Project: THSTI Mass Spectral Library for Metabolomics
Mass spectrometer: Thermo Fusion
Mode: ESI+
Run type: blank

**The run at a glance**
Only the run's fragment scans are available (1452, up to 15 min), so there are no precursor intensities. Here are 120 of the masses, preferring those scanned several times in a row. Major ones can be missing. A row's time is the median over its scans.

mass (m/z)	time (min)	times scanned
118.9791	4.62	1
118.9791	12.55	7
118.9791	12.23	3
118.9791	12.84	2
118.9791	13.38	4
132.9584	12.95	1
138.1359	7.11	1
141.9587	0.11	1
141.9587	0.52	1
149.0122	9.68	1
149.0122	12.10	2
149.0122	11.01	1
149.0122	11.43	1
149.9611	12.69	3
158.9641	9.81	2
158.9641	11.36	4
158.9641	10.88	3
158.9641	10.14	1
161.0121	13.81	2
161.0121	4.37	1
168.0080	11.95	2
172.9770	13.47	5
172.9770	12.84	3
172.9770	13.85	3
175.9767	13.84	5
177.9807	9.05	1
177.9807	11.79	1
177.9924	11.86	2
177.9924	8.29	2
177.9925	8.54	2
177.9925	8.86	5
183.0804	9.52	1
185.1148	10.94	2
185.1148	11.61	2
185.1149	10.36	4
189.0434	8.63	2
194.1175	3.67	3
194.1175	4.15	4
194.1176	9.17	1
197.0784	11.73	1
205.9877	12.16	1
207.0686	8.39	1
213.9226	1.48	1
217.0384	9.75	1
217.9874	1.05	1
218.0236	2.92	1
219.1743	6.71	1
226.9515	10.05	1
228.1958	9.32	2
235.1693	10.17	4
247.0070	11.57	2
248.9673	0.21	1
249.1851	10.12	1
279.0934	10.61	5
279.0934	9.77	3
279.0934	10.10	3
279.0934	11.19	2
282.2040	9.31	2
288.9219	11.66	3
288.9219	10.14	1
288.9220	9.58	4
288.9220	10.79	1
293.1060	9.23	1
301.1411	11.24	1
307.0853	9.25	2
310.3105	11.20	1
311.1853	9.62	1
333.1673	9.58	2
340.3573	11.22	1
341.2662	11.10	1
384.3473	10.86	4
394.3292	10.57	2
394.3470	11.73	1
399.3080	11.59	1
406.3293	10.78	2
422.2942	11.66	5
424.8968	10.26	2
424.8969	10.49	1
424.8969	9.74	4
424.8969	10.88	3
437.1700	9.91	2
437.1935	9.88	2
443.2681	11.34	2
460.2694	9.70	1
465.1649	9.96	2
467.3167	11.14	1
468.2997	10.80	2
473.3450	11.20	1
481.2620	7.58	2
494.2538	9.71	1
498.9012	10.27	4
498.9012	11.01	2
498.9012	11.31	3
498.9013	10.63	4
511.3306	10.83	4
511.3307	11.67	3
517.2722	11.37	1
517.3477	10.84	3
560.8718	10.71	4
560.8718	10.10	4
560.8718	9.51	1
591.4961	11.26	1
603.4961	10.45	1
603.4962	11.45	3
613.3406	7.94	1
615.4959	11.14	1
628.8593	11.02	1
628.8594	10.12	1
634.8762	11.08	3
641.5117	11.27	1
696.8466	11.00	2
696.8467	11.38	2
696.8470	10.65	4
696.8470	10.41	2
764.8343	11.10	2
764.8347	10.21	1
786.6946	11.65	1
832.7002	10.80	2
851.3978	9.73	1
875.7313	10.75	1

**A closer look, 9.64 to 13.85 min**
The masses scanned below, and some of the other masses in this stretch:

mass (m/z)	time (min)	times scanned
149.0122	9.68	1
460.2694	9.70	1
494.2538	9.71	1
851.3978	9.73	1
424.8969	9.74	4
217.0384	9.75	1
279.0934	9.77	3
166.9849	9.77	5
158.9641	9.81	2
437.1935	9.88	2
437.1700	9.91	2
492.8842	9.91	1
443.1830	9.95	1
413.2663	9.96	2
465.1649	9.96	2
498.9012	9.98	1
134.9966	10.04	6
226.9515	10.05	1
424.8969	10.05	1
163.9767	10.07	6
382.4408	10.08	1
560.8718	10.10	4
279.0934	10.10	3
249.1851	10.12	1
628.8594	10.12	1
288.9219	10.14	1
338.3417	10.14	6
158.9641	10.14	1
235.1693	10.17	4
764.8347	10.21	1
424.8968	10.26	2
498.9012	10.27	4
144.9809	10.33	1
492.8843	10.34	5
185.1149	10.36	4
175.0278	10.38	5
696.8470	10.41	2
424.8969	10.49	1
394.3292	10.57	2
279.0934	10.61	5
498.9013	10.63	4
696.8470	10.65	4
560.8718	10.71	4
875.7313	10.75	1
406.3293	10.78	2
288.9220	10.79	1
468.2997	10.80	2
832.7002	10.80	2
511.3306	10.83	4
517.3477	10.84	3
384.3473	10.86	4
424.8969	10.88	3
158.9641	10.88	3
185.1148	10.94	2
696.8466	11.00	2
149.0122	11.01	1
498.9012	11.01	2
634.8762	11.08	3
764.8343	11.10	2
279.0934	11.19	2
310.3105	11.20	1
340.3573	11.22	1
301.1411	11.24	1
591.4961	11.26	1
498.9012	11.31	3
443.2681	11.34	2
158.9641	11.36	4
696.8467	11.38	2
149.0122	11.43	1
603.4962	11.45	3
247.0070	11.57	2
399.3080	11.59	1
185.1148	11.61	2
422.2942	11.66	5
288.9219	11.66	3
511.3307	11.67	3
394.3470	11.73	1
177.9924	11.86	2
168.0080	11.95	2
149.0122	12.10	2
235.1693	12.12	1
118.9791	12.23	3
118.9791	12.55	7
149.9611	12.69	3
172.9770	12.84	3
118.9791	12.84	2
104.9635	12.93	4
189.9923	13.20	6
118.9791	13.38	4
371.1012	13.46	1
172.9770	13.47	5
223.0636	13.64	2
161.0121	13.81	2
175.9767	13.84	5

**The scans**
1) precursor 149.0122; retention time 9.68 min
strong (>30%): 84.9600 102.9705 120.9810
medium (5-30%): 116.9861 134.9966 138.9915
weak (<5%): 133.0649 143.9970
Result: Reads as inorganic or metal-containing ion. Estimated probability 0.80.

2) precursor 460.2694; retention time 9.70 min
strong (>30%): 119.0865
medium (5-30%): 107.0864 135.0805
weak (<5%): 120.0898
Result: Ion formula probably C26H38NO6+. This scan alone may not settle the call. Estimated probability 0.79.
Peak formulas, by exact mass:
- m/z 107.0864 C8H11+
- m/z 119.0865 C9H11+
- m/z 135.0805 C9H11O+

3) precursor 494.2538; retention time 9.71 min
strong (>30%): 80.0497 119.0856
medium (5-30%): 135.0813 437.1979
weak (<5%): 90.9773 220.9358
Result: Tentative formulas, best first: C29H36NO6+ 0.82. Top candidate: [M+H]+ of C29H35NO6. Under C29H36NO6+: assigned product ions: 437.1979 C26H29O6+, 135.0813 C9H11O+, 119.0856 C9H11+, 80.0497 C5H6N+. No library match.

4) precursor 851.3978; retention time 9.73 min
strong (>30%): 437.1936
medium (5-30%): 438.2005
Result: Ion formula probably C48H60NaO12+. Estimated probability 0.52.
Peak formulas, by exact mass:
- m/z 437.1936 C33H25O+
- m/z 438.2005 C33H26O+•

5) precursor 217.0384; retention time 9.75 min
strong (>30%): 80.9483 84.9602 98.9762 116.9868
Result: Reads as inorganic or metal-containing ion. Estimated probability 0.80.

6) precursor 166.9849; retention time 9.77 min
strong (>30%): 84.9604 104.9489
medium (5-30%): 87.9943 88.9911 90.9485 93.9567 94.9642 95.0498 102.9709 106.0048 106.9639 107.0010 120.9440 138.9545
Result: Reads as inorganic or metal-containing ion. Estimated probability 0.80.

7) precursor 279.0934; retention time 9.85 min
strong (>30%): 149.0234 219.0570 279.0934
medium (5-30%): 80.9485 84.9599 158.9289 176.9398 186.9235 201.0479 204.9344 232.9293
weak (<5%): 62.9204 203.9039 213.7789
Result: Ion formula C18H16OP+; adduct and structure open. Some main peaks are unassigned, so the spectrum may be mixed.

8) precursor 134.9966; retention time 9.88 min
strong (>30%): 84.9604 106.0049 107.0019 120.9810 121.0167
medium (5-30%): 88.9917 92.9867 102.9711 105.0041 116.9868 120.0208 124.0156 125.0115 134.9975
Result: Probably not a sample metabolite as such: calcium adduct ion, CaC2H7O4+. Estimated probability 0.91.

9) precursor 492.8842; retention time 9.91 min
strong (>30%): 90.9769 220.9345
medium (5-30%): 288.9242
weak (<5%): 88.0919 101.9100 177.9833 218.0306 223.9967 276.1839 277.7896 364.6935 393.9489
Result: Reads as inorganic or metal-containing ion. Estimated probability 0.80.

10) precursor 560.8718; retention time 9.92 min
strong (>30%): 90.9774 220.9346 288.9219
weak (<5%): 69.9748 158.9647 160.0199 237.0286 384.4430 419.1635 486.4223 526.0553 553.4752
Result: Reads as inorganic or metal-containing ion. Estimated probability 0.80.

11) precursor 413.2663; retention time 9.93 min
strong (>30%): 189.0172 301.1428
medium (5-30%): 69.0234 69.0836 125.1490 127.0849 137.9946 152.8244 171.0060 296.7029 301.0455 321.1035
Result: Tentatively Diisooctyl phthalate, CC(C)CCCCCOC(=O)c1ccccc1C(=O)OCCCCCC(C)C or a related isomer (C24H38O4, [M+Na]+). Estimated probability 0.65. Class: Benzene and substituted derivatives.
Peak formulas, by exact mass:
- m/z 189.0172 C8H6NaO4+
- m/z 301.1428 C16H22NaO4+
Ranked candidates for C24H38O4 [M+Na]+:
- Diisooctyl phthalate, CC(C)CCCCCOC(=O)c1ccccc1C(=O)OCCCCCC(C)C 12%
- Dioctyl Phthalate, CCCCCCCCOC(=O)c1ccccc1C(=O)OCCCCCCCC 12%
- CCCCCCC(C)OC(=O)c1ccccc1C(=O)OC(C)CCCCCC 9%
- 2-(13-methylpentadecoxycarbonyl)benzoic acid, CCC(C)CCCCCCCCCCCCOC(=O)c1ccccc1C(=O)O 3%
- other 64%

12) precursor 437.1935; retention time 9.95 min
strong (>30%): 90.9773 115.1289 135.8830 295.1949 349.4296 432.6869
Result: Ion formula C24H30NaO6+; adduct and structure open. This scan alone may not settle the call.

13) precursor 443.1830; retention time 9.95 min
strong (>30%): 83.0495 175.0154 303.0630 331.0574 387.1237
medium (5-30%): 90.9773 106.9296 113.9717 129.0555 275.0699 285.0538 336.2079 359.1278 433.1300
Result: Formula: undetermined. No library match.

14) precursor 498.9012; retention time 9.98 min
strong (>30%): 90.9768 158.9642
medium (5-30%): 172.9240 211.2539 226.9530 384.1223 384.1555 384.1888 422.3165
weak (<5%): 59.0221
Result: Reads as salt cluster ion. Estimated probability 0.96.

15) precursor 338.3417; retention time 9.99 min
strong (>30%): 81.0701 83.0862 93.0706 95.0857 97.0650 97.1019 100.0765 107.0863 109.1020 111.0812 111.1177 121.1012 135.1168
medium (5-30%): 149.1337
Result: Ion C22H44NO+, likely [M+H]+ of C22H43NO; structure open. Estimated probability 0.93. Class: Fatty Acyls.
Peak formulas, by exact mass:
- m/z 81.0701 C6H9+
- m/z 83.0862 C6H11+
- m/z 93.0706 C7H9+
- m/z 95.0857 C7H11+
- m/z 97.0650 C6H9O+
- m/z 97.1019 C7H13+
- m/z 100.0765 C5H10NO+
- m/z 107.0863 C8H11+
- m/z 109.1020 C8H13+
- m/z 111.0812 C7H11O+
- m/z 111.1177 C8H15+
- m/z 121.1012 C9H13+
- m/z 135.1168 C10H15+
- m/z 149.1337 C11H17+

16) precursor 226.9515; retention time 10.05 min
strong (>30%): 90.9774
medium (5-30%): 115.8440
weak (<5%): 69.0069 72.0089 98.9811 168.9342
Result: Reads as salt cluster ion. Estimated probability 0.65.

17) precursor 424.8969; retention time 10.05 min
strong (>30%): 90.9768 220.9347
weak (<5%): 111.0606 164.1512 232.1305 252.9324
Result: Reads as inorganic or metal-containing ion. Estimated probability 0.65.

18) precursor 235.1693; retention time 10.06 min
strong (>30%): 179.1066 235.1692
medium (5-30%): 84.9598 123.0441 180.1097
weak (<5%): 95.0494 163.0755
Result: Ion formula C15H23O2+; adduct and structure open. This scan alone may not settle the call.

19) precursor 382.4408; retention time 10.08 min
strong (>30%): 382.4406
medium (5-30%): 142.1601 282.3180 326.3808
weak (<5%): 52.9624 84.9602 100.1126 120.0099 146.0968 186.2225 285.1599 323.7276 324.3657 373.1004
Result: Tentatively tributyl(tetradecyl)azanium, CCCCCCCCCCCCCC[N+](CCCC)(CCCC)CCCC or a related isomer (C26H56N, [M]+). Estimated probability 0.69.
Peak formulas, by exact mass:
- m/z 100.1126 C6H14N+
- m/z 142.1601 C9H20N+
- m/z 186.2225 C12H28N+
- m/z 282.3180 C19H40N+
- m/z 326.3808 C22H48N+ (C4H8 lost)
- m/z 382.4406 C26H56N+ (precursor)

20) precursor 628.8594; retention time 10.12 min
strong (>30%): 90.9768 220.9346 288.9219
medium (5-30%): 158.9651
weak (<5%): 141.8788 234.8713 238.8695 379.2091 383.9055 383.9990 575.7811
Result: Reads as inorganic or metal-containing ion. Estimated probability 0.80.

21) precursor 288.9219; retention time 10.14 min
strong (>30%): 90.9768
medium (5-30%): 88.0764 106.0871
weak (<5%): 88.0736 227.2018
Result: Reads as inorganic or metal-containing ion. Estimated probability 0.80.

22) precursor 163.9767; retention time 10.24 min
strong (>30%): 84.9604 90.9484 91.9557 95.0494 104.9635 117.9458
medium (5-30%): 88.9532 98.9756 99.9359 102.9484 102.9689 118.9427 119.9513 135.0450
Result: Reads as inorganic or metal-containing ion. Estimated probability 0.80.

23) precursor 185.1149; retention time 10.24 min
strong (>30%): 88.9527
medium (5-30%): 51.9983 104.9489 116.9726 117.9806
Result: Reads as inorganic or metal-containing ion. Estimated probability 0.80.

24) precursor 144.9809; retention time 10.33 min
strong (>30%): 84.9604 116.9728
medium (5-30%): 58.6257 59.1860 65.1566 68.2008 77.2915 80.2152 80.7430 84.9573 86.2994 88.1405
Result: Reads as inorganic or metal-containing ion. This scan alone may not settle the call. Estimated probability 0.76.

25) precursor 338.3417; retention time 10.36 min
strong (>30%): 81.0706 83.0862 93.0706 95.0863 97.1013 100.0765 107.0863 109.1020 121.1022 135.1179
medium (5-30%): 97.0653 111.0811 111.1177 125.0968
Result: Ion C22H44NO+, likely [M+H]+ of C22H43NO; structure open. Estimated probability 0.93.
Peak formulas, by exact mass:
- m/z 81.0706 C6H9+
- m/z 83.0862 C6H11+
- m/z 93.0706 C7H9+
- m/z 95.0863 C7H11+
- m/z 97.0653 C6H9O+
- m/z 97.1013 C7H13+
- m/z 100.0765 C5H10NO+
- m/z 107.0863 C8H11+
- m/z 109.1020 C8H13+
- m/z 111.0811 C7H11O+
- m/z 111.1177 C8H15+
- m/z 121.1022 C9H13+
- m/z 125.0968 C8H13O+
- m/z 135.1179 C10H15+

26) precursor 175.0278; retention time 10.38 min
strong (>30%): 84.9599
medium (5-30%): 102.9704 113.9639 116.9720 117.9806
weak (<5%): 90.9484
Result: Reads as inorganic or metal-containing ion. Estimated probability 0.80.

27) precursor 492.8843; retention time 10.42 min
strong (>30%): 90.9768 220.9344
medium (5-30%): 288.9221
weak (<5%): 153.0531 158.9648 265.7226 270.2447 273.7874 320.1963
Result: Reads as inorganic or metal-containing ion. Estimated probability 0.80.

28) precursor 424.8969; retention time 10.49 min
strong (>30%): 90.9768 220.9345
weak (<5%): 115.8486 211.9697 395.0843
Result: Reads as inorganic or metal-containing ion. Estimated probability 0.65.

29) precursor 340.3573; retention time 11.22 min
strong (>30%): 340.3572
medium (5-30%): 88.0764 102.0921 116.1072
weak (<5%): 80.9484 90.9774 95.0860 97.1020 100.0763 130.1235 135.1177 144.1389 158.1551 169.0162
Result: Tentatively Docosanamide, CCCCCCCCCCCCCCCCCCCCCC(N)=O or a related isomer (C22H45NO, [M+H]+). Estimated probability 0.64.
Peak formulas, by exact mass:
- m/z 88.0764 C4H10NO+
- m/z 95.0860 C7H11+
- m/z 97.1020 C7H13+
- m/z 100.0763 C5H10NO+
- m/z 102.0921 C5H12NO+
- m/z 116.1072 C6H14NO+
- m/z 130.1235 C7H16NO+
- m/z 135.1177 C10H15+
- m/z 144.1389 C8H18NO+
- m/z 158.1551 C9H20NO+
- m/z 340.3572 C22H46NO+ (precursor)

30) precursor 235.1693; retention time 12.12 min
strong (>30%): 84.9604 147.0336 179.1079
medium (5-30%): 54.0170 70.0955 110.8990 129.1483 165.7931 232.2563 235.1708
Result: Ion formula probably C15H23O2+. Some main peaks are unassigned, so the spectrum may be mixed.

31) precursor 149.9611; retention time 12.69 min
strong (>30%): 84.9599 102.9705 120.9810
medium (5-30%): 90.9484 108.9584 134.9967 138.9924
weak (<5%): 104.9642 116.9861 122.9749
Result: Reads as inorganic or metal-containing ion. Estimated probability 0.80.

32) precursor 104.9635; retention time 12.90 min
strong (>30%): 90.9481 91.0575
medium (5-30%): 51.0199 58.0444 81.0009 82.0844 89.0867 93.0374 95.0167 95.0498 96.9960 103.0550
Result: Formula: undetermined. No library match.

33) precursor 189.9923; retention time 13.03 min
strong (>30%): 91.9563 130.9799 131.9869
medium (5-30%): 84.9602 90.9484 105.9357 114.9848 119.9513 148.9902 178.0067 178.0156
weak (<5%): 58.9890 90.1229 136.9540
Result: Reads as inorganic or metal-containing ion. Estimated probability 0.80.

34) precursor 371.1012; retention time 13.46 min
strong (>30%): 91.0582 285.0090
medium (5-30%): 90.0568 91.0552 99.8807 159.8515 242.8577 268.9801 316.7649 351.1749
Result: Reads as siloxane background ion. This scan alone may not settle the call. Estimated probability 0.93.

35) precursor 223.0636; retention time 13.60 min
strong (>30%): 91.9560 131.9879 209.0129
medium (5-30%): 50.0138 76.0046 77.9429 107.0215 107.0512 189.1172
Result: Probably not a sample metabolite as such: iron adduct ion, FeC8H15N4+. Estimated probability 0.61.

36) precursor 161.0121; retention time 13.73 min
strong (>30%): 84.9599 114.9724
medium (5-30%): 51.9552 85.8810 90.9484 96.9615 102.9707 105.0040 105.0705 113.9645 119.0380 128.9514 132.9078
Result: Reads as inorganic or metal-containing ion. Estimated probability 0.80.

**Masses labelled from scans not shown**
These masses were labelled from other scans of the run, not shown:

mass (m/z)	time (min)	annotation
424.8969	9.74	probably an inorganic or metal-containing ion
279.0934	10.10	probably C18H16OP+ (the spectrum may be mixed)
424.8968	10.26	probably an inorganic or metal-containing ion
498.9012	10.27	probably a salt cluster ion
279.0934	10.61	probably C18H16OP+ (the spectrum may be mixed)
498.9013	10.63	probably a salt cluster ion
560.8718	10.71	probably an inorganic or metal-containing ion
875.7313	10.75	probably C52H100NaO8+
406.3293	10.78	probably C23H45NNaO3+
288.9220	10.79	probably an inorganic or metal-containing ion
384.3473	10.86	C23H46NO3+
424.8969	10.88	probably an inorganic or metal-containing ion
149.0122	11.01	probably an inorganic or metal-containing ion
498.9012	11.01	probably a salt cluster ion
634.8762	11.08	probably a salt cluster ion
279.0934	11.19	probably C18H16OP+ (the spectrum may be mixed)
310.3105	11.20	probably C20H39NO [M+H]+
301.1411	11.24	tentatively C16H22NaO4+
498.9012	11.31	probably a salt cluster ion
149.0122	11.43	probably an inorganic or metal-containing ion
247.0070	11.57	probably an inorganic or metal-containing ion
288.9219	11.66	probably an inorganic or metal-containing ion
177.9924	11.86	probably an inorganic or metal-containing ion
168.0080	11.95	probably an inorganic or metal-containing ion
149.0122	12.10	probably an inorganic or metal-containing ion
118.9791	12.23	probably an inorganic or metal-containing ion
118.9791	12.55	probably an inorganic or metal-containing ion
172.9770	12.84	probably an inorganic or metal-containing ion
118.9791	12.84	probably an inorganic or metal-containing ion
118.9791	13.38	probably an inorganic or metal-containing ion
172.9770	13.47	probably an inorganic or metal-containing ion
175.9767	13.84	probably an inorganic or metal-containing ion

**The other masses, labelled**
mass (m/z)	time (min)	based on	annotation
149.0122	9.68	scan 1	probably an inorganic or metal-containing ion
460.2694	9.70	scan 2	tentatively C26H38NO6+
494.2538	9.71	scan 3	unknown
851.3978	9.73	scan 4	tentatively C48H60NaO12+
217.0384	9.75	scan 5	probably an inorganic or metal-containing ion
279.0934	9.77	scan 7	probably C18H16OP+ (the spectrum may be mixed)
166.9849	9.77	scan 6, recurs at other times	probably an inorganic or metal-containing ion (perhaps background, or a peak's tail)
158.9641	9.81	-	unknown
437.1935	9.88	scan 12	probably C24H30NaO6+
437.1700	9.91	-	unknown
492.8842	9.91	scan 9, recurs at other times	probably an inorganic or metal-containing ion (perhaps background, or a peak's tail)
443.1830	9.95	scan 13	unknown
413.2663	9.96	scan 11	tentatively Diisooctyl phthalate or an isomer, C24H38O4 [M+Na]+, usually a lab contaminant
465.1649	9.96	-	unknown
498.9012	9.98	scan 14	probably a salt cluster ion
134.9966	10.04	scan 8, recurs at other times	probably a calcium adduct ion (perhaps background, or a peak's tail)
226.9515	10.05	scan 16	probably a salt cluster ion
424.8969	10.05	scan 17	probably an inorganic or metal-containing ion
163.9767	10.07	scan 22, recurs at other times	probably an inorganic or metal-containing ion (perhaps background, or a peak's tail)
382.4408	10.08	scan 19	tentatively tributyl(tetradecyl)azanium or an isomer, C26H56N [M]+
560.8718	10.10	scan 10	probably an inorganic or metal-containing ion
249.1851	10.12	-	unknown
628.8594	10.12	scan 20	probably an inorganic or metal-containing ion
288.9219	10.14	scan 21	probably an inorganic or metal-containing ion
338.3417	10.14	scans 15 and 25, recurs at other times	probably C22H43NO [M+H]+ (perhaps background, or a peak's tail)
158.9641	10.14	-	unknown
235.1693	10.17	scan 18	probably C15H23O2+
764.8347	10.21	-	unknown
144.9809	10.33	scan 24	probably an inorganic or metal-containing ion
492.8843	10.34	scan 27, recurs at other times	probably an inorganic or metal-containing ion (perhaps background, or a peak's tail)
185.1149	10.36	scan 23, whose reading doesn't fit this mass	unknown
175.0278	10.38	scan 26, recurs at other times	probably an inorganic or metal-containing ion (perhaps background, or a peak's tail)
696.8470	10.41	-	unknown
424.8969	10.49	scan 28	probably an inorganic or metal-containing ion
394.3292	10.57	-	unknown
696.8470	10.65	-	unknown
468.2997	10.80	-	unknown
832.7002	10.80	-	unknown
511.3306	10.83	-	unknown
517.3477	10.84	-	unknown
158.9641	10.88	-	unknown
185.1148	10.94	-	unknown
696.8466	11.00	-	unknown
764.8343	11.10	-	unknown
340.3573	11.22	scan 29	tentatively Docosanamide or an isomer, C22H45NO [M+H]+, usually a lab contaminant
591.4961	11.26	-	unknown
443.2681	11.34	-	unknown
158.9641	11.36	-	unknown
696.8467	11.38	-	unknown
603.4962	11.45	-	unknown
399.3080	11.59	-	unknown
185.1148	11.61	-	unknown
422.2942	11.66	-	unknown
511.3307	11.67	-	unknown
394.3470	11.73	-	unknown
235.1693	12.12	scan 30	tentatively C15H23O2+ (the spectrum may be mixed)
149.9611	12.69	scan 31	probably an inorganic or metal-containing ion
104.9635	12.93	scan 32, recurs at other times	unknown (perhaps background, or a peak's tail)
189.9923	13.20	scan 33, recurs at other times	probably an inorganic or metal-containing ion (perhaps background, or a peak's tail)
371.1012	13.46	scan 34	probably a siloxane background ion
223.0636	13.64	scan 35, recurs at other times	probably an iron adduct ion (perhaps background, or a peak's tail)
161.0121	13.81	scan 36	probably an inorganic or metal-containing ion